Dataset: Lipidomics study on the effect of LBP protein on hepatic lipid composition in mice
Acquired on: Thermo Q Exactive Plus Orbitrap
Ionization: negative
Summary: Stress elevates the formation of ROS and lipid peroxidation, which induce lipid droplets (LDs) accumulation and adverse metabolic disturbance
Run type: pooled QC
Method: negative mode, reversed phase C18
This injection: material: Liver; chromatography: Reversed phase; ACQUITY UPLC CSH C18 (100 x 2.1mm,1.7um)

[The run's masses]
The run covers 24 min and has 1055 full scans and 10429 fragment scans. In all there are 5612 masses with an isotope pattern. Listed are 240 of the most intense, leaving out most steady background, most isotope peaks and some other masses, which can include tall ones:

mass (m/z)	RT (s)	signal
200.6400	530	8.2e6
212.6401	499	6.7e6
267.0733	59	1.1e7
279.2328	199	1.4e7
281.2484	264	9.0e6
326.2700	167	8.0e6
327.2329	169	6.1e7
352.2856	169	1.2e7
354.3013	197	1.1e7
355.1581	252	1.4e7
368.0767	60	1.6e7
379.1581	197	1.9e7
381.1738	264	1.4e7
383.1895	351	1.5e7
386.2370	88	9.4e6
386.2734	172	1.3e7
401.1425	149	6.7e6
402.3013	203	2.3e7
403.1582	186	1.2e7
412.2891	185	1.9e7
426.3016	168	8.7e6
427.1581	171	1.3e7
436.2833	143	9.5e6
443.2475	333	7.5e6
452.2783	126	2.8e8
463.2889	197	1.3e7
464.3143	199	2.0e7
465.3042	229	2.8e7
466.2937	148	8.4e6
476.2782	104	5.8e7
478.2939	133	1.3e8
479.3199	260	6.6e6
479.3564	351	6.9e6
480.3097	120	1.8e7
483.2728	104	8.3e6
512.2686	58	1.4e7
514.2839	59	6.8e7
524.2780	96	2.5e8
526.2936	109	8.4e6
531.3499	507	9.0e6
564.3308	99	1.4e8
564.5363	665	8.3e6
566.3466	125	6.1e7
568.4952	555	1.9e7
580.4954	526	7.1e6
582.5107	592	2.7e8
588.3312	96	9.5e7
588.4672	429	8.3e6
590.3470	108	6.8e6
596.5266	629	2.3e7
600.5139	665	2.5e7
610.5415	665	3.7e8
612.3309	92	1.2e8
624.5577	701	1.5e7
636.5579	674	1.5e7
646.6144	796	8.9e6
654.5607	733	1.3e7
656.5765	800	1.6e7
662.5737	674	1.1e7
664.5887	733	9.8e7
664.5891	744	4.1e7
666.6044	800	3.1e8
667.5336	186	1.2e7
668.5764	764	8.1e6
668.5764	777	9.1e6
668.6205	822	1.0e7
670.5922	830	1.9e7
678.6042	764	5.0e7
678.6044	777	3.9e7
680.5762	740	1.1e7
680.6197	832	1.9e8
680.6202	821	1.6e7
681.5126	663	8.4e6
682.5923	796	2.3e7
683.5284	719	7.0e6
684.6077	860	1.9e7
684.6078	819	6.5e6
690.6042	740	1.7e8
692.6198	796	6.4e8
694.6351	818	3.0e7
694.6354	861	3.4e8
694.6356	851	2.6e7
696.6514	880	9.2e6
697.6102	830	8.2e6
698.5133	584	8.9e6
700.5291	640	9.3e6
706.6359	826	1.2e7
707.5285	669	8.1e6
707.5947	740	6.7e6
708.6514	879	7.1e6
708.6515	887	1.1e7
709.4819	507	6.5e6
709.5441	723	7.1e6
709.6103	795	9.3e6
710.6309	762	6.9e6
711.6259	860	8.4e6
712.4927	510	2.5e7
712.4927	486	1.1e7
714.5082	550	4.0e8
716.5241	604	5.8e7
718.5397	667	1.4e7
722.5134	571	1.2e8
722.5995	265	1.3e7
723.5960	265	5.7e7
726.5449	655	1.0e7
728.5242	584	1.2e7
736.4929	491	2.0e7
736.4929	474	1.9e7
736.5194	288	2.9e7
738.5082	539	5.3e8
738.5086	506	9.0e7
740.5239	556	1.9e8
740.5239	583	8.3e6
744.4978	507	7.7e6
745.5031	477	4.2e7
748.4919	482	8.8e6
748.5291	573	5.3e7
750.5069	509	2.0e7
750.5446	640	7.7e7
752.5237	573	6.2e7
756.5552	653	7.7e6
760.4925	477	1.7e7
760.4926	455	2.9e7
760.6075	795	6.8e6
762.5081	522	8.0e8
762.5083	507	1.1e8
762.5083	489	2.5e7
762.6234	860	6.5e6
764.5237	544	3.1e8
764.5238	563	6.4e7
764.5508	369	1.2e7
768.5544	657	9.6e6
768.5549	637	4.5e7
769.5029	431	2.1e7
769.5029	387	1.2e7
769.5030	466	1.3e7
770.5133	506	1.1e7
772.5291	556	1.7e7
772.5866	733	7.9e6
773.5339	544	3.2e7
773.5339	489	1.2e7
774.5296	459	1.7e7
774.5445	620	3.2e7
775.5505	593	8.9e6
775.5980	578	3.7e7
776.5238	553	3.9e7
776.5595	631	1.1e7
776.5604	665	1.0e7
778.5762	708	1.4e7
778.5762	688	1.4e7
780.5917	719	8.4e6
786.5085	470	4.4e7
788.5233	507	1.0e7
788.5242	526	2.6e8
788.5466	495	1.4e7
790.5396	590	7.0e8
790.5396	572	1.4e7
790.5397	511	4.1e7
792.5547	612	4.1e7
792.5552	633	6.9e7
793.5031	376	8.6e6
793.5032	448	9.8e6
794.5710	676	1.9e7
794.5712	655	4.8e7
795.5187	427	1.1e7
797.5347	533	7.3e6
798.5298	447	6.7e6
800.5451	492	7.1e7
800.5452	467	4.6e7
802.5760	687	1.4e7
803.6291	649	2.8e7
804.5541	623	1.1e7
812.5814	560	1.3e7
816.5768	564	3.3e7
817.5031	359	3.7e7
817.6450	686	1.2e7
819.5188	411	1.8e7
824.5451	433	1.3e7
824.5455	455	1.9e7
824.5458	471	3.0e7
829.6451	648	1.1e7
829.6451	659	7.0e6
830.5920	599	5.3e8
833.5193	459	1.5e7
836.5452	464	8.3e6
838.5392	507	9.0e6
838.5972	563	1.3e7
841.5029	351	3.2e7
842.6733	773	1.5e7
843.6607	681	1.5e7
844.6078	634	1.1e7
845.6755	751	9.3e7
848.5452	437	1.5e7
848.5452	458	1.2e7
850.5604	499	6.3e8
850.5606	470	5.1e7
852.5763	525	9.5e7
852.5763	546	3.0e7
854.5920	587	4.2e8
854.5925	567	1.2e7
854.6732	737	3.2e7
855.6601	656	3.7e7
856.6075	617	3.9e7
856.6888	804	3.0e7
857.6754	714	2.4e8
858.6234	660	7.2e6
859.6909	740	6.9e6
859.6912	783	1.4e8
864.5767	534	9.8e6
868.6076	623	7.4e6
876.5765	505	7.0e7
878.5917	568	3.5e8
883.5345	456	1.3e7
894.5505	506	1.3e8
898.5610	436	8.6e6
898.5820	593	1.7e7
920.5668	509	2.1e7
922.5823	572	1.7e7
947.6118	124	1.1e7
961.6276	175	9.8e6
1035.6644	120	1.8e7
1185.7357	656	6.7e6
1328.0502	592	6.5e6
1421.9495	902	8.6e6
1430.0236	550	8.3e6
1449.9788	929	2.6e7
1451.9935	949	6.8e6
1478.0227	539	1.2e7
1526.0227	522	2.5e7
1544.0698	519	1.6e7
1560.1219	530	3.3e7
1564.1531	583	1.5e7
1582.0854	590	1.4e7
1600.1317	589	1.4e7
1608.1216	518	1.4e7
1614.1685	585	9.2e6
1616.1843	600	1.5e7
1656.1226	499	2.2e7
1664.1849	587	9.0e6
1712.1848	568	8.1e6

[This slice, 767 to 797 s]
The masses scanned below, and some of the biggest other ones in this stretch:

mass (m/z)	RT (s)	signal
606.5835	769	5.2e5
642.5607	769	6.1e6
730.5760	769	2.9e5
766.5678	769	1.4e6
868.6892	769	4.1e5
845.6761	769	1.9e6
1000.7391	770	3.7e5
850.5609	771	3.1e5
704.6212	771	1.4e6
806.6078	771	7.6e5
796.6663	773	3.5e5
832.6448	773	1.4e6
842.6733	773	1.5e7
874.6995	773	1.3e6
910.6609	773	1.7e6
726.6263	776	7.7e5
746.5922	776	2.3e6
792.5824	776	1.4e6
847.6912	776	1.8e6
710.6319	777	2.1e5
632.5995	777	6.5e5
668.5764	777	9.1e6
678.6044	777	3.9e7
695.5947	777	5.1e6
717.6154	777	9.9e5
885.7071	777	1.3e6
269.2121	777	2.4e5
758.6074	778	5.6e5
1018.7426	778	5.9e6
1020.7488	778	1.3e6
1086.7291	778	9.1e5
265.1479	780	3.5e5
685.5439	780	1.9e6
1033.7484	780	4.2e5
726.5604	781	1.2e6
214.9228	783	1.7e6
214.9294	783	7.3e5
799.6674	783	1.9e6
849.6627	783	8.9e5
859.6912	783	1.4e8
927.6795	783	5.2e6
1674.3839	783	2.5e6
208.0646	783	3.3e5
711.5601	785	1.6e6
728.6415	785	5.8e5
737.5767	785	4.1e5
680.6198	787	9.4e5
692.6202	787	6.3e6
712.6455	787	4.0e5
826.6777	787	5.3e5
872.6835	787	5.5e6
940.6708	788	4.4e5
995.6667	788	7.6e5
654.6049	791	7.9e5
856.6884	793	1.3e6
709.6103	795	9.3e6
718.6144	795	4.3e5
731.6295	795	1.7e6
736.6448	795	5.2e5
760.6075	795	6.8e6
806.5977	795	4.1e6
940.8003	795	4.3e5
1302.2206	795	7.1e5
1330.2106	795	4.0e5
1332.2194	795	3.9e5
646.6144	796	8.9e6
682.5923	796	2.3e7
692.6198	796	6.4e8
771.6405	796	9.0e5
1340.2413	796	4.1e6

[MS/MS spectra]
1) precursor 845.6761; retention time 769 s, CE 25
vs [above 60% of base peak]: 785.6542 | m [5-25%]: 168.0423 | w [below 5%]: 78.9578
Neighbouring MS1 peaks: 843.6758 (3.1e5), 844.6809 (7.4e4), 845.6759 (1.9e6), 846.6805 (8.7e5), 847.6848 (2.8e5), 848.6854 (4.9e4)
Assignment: Likely formula C46H93N2O6P ([M+HCOO]-, ion C47H94N2O8P-). (p = 0.91). Class: Sphingolipids.
Fragment ions:
168.0423 C4H11NO4P-
785.6542 C45H90N2O6P- loss of C2H4O2

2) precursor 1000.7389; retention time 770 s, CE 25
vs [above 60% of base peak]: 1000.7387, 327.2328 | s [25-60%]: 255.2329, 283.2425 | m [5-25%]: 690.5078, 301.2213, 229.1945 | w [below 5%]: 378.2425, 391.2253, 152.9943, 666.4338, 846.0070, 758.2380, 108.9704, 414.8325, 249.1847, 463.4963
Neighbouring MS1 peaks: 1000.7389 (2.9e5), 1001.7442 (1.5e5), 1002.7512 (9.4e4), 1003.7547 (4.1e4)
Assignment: [M-H]- of C59H104NO9P; a weak lead is CCC=CCC=CCC=CCC=CCC=CCC=CCCC(=O)OC(COC(=O)CCCCCCCCCCCCCCC)COP(=O)(O)OCCNC(=O)CCCCCCCCCCCCCCC or something close to it. (p = 0.55). Class: Glycerophospholipids.
Fragment ions:
108.9704 CH2O4P-
255.2329 C16H31O2-
283.2425 C21H31-
327.2328 C22H31O2-
378.2425 C25H32NO2-
391.2253 C19H36O6P-
1000.7387 precursor

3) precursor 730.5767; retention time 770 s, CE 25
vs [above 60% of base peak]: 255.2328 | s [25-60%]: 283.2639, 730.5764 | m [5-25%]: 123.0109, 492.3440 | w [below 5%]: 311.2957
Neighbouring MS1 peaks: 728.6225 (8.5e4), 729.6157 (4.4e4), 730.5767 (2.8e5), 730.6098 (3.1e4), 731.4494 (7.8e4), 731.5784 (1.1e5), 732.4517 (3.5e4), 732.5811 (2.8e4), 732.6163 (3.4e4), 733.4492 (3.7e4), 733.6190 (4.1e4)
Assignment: Likely formula C41H82NO7P ([M-H]-, ion C41H81NO7P-). (p = 0.91). Class: Glycerophospholipids.
Fragment ions:
255.2328 C16H31O2-
283.2639 C18H35O2-
311.2957 C20H39O2-
730.5764 precursor

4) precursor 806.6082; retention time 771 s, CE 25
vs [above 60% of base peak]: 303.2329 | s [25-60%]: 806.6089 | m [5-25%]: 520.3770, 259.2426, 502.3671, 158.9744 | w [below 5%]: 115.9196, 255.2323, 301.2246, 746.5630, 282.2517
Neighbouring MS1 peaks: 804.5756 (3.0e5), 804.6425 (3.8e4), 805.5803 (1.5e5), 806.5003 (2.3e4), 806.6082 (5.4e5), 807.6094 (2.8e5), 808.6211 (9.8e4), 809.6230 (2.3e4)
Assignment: Best ion formula, uncertain: C47H85NO7P-. (p = 0.83). Class: Glycerophospholipids.
Fragment ions:
259.2426 C19H31-
303.2329 C20H31O2-
502.3671 C27H53NO5P-
520.3770 C27H55NO6P-
806.6089 precursor

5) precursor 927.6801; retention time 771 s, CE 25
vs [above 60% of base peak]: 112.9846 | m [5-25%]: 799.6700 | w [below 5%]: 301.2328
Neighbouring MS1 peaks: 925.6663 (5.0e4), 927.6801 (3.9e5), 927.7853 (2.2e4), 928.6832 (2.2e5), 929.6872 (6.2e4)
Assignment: The ion is C49H97N2NaO10P-. Another ion of the same compound would help confirm this. (p = 0.97).
Fragment ions:
112.9846 C2H2NaO4-
799.6700 C46H92N2O6P- loss of C3H5NaO4

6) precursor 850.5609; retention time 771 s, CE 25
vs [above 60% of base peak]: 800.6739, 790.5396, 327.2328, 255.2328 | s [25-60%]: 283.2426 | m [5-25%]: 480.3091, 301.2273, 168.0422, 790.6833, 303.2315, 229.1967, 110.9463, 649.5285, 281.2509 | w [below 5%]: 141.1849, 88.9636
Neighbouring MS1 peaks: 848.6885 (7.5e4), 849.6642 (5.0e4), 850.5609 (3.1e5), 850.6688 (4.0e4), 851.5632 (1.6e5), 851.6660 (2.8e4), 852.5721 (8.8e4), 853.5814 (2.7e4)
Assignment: Lipid: PC 16:0_22:6 (C46H80NO8P, [M+HCOO]-).
Fragment ions:
168.0422 C4H11NO4P-
229.1967 C17H25-
255.2328 C16H31O2-
283.2426 C21H31-
327.2328 C22H31O2-
480.3091 C23H47NO7P-
790.5396 C45H77NO8P- loss of C2H4O2

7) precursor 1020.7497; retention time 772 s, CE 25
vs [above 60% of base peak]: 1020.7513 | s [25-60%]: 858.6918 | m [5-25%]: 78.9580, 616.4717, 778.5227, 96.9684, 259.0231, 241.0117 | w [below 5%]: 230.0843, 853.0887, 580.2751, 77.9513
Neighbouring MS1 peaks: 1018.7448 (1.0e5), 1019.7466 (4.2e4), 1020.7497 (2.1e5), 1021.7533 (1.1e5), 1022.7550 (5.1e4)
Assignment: Best ion formula, uncertain: C55H104NO15-. The selected precursor is its M+2 isotope peak.

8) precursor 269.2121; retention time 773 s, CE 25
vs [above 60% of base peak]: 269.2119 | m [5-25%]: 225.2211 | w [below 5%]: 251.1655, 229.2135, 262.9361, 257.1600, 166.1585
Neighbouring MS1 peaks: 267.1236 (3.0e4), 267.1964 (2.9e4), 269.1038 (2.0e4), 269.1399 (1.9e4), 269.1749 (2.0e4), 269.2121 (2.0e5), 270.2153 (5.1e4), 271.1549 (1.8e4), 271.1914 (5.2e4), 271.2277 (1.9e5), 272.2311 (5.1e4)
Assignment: Best ion formula, uncertain: C16H29O3-.

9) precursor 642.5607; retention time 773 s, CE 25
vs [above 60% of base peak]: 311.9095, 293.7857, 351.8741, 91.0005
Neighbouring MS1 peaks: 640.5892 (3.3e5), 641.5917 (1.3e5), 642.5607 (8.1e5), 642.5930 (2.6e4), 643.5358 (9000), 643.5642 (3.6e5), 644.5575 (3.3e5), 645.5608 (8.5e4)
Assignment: Reads as inorganic or metal-containing ion. (p = 0.65)

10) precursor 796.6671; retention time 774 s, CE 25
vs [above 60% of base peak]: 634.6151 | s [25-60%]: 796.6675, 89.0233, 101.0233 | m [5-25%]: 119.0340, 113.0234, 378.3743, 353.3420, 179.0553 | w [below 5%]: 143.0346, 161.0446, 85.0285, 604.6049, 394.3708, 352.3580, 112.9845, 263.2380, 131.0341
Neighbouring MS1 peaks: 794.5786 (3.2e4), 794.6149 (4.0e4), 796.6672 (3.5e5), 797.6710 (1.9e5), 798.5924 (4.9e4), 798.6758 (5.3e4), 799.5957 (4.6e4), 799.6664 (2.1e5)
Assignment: Lipid HexCer 41:1;O2 (C47H91NO8, [M-H]-); chains and positions are not fixed. (p = 0.98).
Fragment ions:
113.0234 C5H5O3-
119.0340 C4H7O4-
143.0346 C6H7O4-
161.0446 C6H9O5-
179.0553 C6H11O6-
353.3420 C23H45O2-
378.3743 C25H48NO-
634.6151 C41H80NO3- loss of C6H10O5
796.6675 precursor

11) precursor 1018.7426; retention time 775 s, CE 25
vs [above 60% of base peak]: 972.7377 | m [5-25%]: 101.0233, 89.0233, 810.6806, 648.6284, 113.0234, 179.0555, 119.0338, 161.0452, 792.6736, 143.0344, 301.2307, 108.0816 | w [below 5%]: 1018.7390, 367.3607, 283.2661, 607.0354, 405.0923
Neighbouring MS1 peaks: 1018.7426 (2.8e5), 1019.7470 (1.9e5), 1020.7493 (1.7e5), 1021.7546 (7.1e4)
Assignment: The ion is C55H104NO15-. (p = 0.99). Class: Sphingolipids.
Fragment ions:
108.0816 C7H10N-
113.0234 C5H5O3-
143.0344 C6H7O4-
161.0452 C6H9O5-
179.0555 C6H11O6-
648.6284 C42H82NO3-
792.6736 C48H90NO7-
810.6806 C48H92NO8-
972.7377 C54H102NO13- loss of CH2O2
1018.7390 precursor

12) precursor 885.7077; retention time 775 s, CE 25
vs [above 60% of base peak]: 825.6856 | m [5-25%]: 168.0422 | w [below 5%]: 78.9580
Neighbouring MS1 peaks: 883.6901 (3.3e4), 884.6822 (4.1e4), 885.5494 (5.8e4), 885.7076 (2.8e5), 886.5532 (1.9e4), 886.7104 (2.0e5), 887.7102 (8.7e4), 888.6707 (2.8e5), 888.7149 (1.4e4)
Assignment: Lipid SM 44:2;O2 (C49H97N2O6P, [M+HCOO]-); chains and positions are not fixed. (p = 1.00).
Fragment ions:
168.0422 C4H11NO4P-
825.6856 C48H94N2O6P- loss of C2H4O2

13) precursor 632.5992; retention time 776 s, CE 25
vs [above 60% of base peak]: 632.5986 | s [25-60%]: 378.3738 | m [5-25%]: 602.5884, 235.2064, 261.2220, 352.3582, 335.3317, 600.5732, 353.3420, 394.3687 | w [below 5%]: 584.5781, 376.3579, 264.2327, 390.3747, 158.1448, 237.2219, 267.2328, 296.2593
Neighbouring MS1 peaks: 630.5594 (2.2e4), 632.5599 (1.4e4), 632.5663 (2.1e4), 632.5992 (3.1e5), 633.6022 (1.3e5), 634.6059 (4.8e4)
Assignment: The ion is C41H78NO3-. (p = 1.00). Class: Fatty Acyls.
Fragment ions:
235.2064 C16H27O-
261.2220 C18H29O-
264.2327 C17H30NO-
335.3317 C23H43O-
352.3582 C23H46NO-
353.3420 C23H45O2-
376.3579 C25H46NO-
378.3738 C25H48NO-
394.3687 C25H48NO2-
584.5781 C40H74NO- loss of CH4O2
600.5732 C40H74NO2- loss of CH4O
602.5884 C40H76NO2- loss of CH2O
632.5986 precursor

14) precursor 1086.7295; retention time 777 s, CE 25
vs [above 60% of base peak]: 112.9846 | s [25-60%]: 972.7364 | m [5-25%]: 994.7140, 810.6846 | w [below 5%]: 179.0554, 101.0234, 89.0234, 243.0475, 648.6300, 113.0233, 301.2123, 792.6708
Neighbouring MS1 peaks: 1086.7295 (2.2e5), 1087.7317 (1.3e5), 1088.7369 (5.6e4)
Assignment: The ion is C56H105NNaO17-. Another ion of the same compound would help confirm this. (p = 0.95).
Fragment ions:
112.9846 C2H2NaO4-
179.0554 C6H11O6-
810.6846 C48H92NO8-
972.7364 C54H102NO13- loss of C2H3NaO4

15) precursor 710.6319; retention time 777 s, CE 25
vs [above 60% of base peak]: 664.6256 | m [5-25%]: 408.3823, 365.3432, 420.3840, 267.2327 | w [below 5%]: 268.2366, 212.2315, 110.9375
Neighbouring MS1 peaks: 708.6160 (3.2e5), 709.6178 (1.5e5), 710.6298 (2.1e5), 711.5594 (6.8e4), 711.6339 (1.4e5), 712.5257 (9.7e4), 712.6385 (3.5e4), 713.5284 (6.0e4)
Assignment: The ion is C43H84NO6-. (p = 1.00). Class: Sphingolipids.
Fragment ions:
267.2327 C17H31O2-
365.3432 C24H45O2-
420.3840 C27H50NO2-
664.6256 C42H82NO4- loss of CH2O2

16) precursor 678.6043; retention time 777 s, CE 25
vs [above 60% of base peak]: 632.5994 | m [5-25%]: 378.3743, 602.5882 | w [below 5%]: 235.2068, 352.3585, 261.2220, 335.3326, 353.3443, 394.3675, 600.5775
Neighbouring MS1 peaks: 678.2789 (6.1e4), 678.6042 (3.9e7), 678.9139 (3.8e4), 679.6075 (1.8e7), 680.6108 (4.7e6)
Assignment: Elutes with scan 13, and the two masses fit one molecule, C41H79NO3, as [M-H]- there and [M+HCOO]- here. The ion is then C42H80NO5-.
Fragment ions:
235.2068 C16H27O-
352.3585 C23H46NO-
378.3743 C25H48NO-
602.5882 C40H76NO2- loss of C2H4O3
632.5994 C41H78NO3- loss of CH2O2

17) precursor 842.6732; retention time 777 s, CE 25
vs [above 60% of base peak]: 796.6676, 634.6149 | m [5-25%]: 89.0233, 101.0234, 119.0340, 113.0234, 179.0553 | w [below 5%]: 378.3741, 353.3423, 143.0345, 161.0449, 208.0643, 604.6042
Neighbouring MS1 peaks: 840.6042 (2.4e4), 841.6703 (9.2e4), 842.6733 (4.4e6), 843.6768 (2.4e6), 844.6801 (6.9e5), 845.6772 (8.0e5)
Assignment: Comes out with scan 10, and the two masses fit one molecule, C47H91NO8, as [M-H]- there and [M+HCOO]- here. The ion is then C48H92NO10-.
Fragment ions:
101.0234 C4H5O3-
113.0234 C5H5O3-
119.0340 C4H7O4-
179.0553 C6H11O6-
353.3423 C23H45O2-
378.3741 C25H48NO-
634.6149 C41H80NO3-
796.6676 C47H90NO8- loss of CH2O2

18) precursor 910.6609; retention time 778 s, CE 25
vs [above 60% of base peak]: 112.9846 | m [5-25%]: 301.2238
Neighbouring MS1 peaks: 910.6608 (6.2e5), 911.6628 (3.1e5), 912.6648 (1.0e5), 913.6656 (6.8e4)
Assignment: Elutes with scan 10, and together they fit one molecule, C47H91NO8, as [M-H]- there and [M+CF3COO]- here. Going by this scan only: The ion is C49H93NNaO12-. Another ion of the same compound would help confirm this. (p = 0.96).
Fragment ions:
112.9846 C2H2NaO4-

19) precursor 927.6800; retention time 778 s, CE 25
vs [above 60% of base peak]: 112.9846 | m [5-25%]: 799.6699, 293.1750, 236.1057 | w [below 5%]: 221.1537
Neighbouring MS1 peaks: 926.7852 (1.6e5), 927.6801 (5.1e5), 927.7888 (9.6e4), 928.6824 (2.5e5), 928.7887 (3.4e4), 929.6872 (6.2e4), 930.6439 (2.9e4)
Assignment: The ion is C49H97N2NaO10P-. Another ion of the same compound would help confirm this. (p = 0.97).
Fragment ions:
112.9846 C2H2NaO4-
293.1750 C17H25O4-
799.6699 C46H92N2O6P- loss of C3H5NaO4

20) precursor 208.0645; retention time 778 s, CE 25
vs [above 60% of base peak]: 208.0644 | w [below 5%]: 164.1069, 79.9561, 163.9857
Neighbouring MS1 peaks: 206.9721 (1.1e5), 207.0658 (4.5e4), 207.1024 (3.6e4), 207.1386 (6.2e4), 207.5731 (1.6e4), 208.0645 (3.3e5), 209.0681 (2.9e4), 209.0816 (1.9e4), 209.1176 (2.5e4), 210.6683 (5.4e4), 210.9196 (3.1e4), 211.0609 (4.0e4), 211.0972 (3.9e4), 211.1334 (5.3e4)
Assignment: Best ion formula, uncertain: C7H14NO4S-.

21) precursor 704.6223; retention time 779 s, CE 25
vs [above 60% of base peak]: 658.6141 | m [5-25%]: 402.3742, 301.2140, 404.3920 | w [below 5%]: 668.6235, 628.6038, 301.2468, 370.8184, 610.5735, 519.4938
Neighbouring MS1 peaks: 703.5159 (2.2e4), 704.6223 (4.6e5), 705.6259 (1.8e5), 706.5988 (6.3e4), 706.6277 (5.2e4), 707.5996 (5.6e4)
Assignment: The ion is C44H82NO5-. (p = 1.00). Class: Sphingolipids.
Fragment ions:
402.3742 C27H48NO-
658.6141 C43H80NO3- loss of CH2O2

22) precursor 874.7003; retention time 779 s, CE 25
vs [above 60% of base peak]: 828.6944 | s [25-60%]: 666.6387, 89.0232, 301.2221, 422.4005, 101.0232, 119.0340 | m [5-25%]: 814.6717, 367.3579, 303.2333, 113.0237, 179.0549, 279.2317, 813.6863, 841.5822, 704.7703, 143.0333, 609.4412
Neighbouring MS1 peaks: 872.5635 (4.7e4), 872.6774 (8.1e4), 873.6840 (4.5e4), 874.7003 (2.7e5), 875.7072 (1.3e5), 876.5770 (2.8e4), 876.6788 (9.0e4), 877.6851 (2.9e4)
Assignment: The ion is C49H96NO11-. (p = 0.92).
Fragment ions:
113.0237 C5H5O3-
119.0340 C4H7O4-
303.2333 C20H31O2-
367.3579 C24H47O2-
422.4005 C27H52NO2-
666.6387 C42H84NO4-
828.6944 C48H94NO9- loss of CH2O2

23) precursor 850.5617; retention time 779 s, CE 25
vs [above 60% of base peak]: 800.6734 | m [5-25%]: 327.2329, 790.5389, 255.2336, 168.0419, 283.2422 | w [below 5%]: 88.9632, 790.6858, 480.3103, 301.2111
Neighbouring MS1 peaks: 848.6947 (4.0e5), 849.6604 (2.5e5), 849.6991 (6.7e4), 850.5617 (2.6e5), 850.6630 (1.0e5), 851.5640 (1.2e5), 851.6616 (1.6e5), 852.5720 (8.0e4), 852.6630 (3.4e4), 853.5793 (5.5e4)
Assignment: The ion is C47H81NO10P-. Much of the strong signal is not assigned to this ion.

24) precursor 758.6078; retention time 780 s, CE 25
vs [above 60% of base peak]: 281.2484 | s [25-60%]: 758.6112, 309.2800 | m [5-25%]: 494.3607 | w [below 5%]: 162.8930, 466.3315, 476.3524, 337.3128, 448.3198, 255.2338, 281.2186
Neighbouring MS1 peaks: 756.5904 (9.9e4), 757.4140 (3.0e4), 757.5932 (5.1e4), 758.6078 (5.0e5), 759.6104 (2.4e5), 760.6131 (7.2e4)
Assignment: [M-H]- of PE O-38:1, C43H86NO7P; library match, given at the level the spectrum supports. (ether phosphatidylethanolamine).
Fragment ions:
281.2484 C18H33O2-
309.2800 C20H37O2-
448.3198 C23H47NO5P-
494.3607 C25H53NO6P-
758.6112 precursor

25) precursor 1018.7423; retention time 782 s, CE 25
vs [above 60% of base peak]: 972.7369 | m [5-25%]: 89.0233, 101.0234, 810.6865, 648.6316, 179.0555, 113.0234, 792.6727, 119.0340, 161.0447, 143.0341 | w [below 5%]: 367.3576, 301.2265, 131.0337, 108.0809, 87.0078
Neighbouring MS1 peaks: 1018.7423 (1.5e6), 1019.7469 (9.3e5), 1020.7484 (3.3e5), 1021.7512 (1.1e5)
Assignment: The ion is C55H104NO15-. (p = 0.99). Class: Sphingolipids.
Fragment ions:
101.0234 C4H5O3-
113.0234 C5H5O3-
119.0340 C4H7O4-
143.0341 C6H7O4-
161.0447 C6H9O5-
179.0555 C6H11O6-
792.6727 C48H90NO7-
972.7369 C54H102NO13- loss of CH2O2

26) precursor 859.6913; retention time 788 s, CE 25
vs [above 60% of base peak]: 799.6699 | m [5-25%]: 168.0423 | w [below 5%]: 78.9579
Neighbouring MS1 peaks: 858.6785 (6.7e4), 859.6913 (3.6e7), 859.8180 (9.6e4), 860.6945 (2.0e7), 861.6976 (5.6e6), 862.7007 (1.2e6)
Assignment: Likely formula C47H95N2O6P ([M+HCOO]-, ion C48H96N2O8P-). (p = 0.90).
Fragment ions:
168.0423 C4H11NO4P-
799.6699 C46H92N2O6P- loss of C2H4O2

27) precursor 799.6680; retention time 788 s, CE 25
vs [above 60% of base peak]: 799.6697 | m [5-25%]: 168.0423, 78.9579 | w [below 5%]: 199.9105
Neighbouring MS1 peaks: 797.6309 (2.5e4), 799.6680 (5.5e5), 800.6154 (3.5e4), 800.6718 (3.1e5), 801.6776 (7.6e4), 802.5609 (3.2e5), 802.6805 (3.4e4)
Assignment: Comes out with scan 26, which has this ion among its fragments, so it may be a piece formed before the scan. From this scan alone: Likely formula C46H93N2O6P ([M-H]-, ion C46H92N2O6P-). (p = 0.84).
Fragment ions:
168.0423 C4H11NO4P-
799.6697 precursor

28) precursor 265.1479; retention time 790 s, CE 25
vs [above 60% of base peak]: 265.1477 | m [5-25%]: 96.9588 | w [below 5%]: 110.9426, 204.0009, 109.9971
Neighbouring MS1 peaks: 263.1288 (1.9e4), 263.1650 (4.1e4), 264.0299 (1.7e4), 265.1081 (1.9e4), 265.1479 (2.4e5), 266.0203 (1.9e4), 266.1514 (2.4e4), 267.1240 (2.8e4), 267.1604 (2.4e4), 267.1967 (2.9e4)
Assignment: Best ion formula, uncertain: C12H25O4S-.

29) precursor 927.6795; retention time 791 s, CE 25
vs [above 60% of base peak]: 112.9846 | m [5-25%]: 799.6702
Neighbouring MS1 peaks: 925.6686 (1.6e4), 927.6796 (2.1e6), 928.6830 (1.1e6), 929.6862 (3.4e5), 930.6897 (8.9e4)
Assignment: Comes out with scan 26, and the two masses fit one molecule, C47H95N2O6P, as [M+HCOO]- there and [M+HCOO+HCOONa]- here. That would make the ion C49H97N2NaO10P-.
Fragment ions:
112.9846 C2H2NaO4-
799.6702 C46H92N2O6P- loss of C3H5NaO4

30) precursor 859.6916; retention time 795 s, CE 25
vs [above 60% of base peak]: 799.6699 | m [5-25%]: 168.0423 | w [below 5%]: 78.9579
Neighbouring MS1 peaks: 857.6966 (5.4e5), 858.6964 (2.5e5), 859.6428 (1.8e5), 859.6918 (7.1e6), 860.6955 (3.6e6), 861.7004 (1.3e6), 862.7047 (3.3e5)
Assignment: Likely formula C47H95N2O6P ([M+HCOO]-, ion C48H96N2O8P-). (p = 0.90).
Fragment ions:
168.0423 C4H11NO4P-
799.6699 C46H92N2O6P- loss of C2H4O2

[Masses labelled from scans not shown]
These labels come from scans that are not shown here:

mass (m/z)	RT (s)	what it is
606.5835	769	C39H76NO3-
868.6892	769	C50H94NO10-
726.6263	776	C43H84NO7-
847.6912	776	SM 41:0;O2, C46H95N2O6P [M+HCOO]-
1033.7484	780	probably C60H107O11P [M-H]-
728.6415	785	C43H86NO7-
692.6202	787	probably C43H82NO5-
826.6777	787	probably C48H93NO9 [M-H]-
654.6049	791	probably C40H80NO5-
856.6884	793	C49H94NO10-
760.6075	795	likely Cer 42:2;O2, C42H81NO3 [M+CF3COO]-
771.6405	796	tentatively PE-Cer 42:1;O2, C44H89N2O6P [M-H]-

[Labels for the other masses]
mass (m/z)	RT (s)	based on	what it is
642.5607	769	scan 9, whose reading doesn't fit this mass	unassigned
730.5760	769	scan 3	probably C41H82NO7P [M-H]-
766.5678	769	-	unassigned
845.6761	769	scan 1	probably C46H93N2O6P [M+HCOO]-
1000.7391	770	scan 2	tentatively CCC=CCC=CCC=CCC=CCC=CCC=CCCC(=O)OC(COC(=O)CCCCCCCCCCCCCCC)COP(=O)(O)OCCNC(=O)CCCCCCCCCCCCCCC or an isomer, C59H104NO9P [M-H]-
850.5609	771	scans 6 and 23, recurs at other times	PC 16:0_22:6, C46H80NO8P [M+HCOO]- (perhaps background, or a peak's tail)
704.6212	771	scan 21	C44H82NO5-
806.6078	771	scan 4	tentatively C47H85NO7P-
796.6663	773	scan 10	HexCer 41:1;O2, C47H91NO8 [M-H]-
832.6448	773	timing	probably [M+Cl]- of the molecule that gives 796.6663 (HexCer 41:1;O2)
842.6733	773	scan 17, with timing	probably [M+HCOO]- of the molecule that gives 796.6663 (HexCer 41:1;O2)
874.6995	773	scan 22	C49H96NO11-
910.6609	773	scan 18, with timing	probably C49H93NNaO12-, though it may just be [M+CF3COO]- of the molecule that gives 796.6663 (HexCer 41:1;O2)
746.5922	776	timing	probably [M+HCOO+HCOONa]- of the molecule that gives 678.6044 (C41H79NO3)
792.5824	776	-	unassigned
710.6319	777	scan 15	C43H84NO6-
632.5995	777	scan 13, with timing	probably [M-H]- of the molecule that gives 678.6044 (C41H79NO3)
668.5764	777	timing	probably [M+Cl]- of the molecule that gives 678.6044 (C41H79NO3)
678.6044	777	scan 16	C42H80NO5-, which with 632.5995, 668.5764, 695.5947 and 746.5922 fits [M+HCOO]- of C41H79NO3
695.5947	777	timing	probably [M+NO3]- of the molecule that gives 678.6044 (C41H79NO3)
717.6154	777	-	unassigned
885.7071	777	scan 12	SM 44:2;O2, C49H97N2O6P [M+HCOO]-
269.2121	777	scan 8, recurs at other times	tentatively C16H29O3- (perhaps background, or a peak's tail)
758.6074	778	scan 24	putatively PE O-38:1, C43H86NO7P [M-H]-
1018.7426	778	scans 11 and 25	C55H104NO15-
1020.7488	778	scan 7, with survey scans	probably an isotope peak of 1018.7426
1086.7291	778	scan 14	probably C56H105NNaO17-
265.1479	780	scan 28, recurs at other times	tentatively C12H25O4S- (perhaps background, or a peak's tail)
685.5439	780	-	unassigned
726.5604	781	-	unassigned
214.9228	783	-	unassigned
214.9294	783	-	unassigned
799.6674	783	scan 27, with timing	C46H92N2O6P-, probably an in-source fragment of the molecule that gives 859.6912 (C47H95N2O6P)
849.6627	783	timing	probably [M+Cl]- of the molecule that gives 859.6912 (C47H95N2O6P)
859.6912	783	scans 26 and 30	probably C47H95N2O6P [M+HCOO]-
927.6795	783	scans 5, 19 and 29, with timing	probably [M+HCOO+HCOONa]- of the molecule that gives 859.6912 (C47H95N2O6P)
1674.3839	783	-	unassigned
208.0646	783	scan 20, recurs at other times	tentatively C7H14NO4S- (perhaps background, or a peak's tail)
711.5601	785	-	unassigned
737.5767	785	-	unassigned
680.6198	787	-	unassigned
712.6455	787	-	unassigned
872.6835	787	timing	probably [M+HCOO]- of the molecule that gives 826.6777 (C48H93NO9)
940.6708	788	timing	probably [M+CF3COO]- of the molecule that gives 826.6777 (C48H93NO9)
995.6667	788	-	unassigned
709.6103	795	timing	probably [M+NO3]- of the molecule that gives 760.6075 (likely Cer 42:2;O2)
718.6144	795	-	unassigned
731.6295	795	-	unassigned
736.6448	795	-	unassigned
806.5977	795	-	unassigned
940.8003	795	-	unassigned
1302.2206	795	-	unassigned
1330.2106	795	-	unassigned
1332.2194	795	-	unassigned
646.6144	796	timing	probably [M-H]- of the molecule that gives 760.6075 (likely Cer 42:2;O2)
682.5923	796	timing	probably [M+Cl]- of the molecule that gives 760.6075 (likely Cer 42:2;O2)
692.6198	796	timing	probably [M+HCOO]- of the molecule that gives 760.6075 (likely Cer 42:2;O2)
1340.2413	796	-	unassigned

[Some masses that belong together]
- At 773 s, 3 masses probably come from one molecule, HexCer 41:1;O2 (C47H91NO8): 796.6663 [M-H]-, 842.6733 [M+HCOO]- and 832.6448 [M+Cl]-.
- At 777 s, 5 masses probably come from one molecule, C41H79NO3: 678.6044 [M+HCOO]-, 632.5995 [M-H]-, 668.5764 [M+Cl]-, 695.5947 [M+NO3]- and 746.5922 [M+HCOO+HCOONa]-.
- At 783 s, 4 masses probably come from one molecule, C47H95N2O6P: 859.6912 [M+HCOO]-, 849.6627 [M+Cl]-, 927.6795 [M+HCOO+HCOONa]- and 799.6674 fragment.
- At 787 s, 3 masses probably come from one molecule, C48H93NO9: 826.6777 [M-H]-, 872.6835 [M+HCOO]- and 940.6708 [M+CF3COO]-.
- At 795 s, 5 masses probably come from one molecule, likely Cer 42:2;O2 (C42H81NO3): 760.6075 [M+CF3COO]-, 646.6144 [M-H]-, 692.6198 [M+HCOO]-, 682.5923 [M+Cl]- and 709.6103 [M+NO3]-.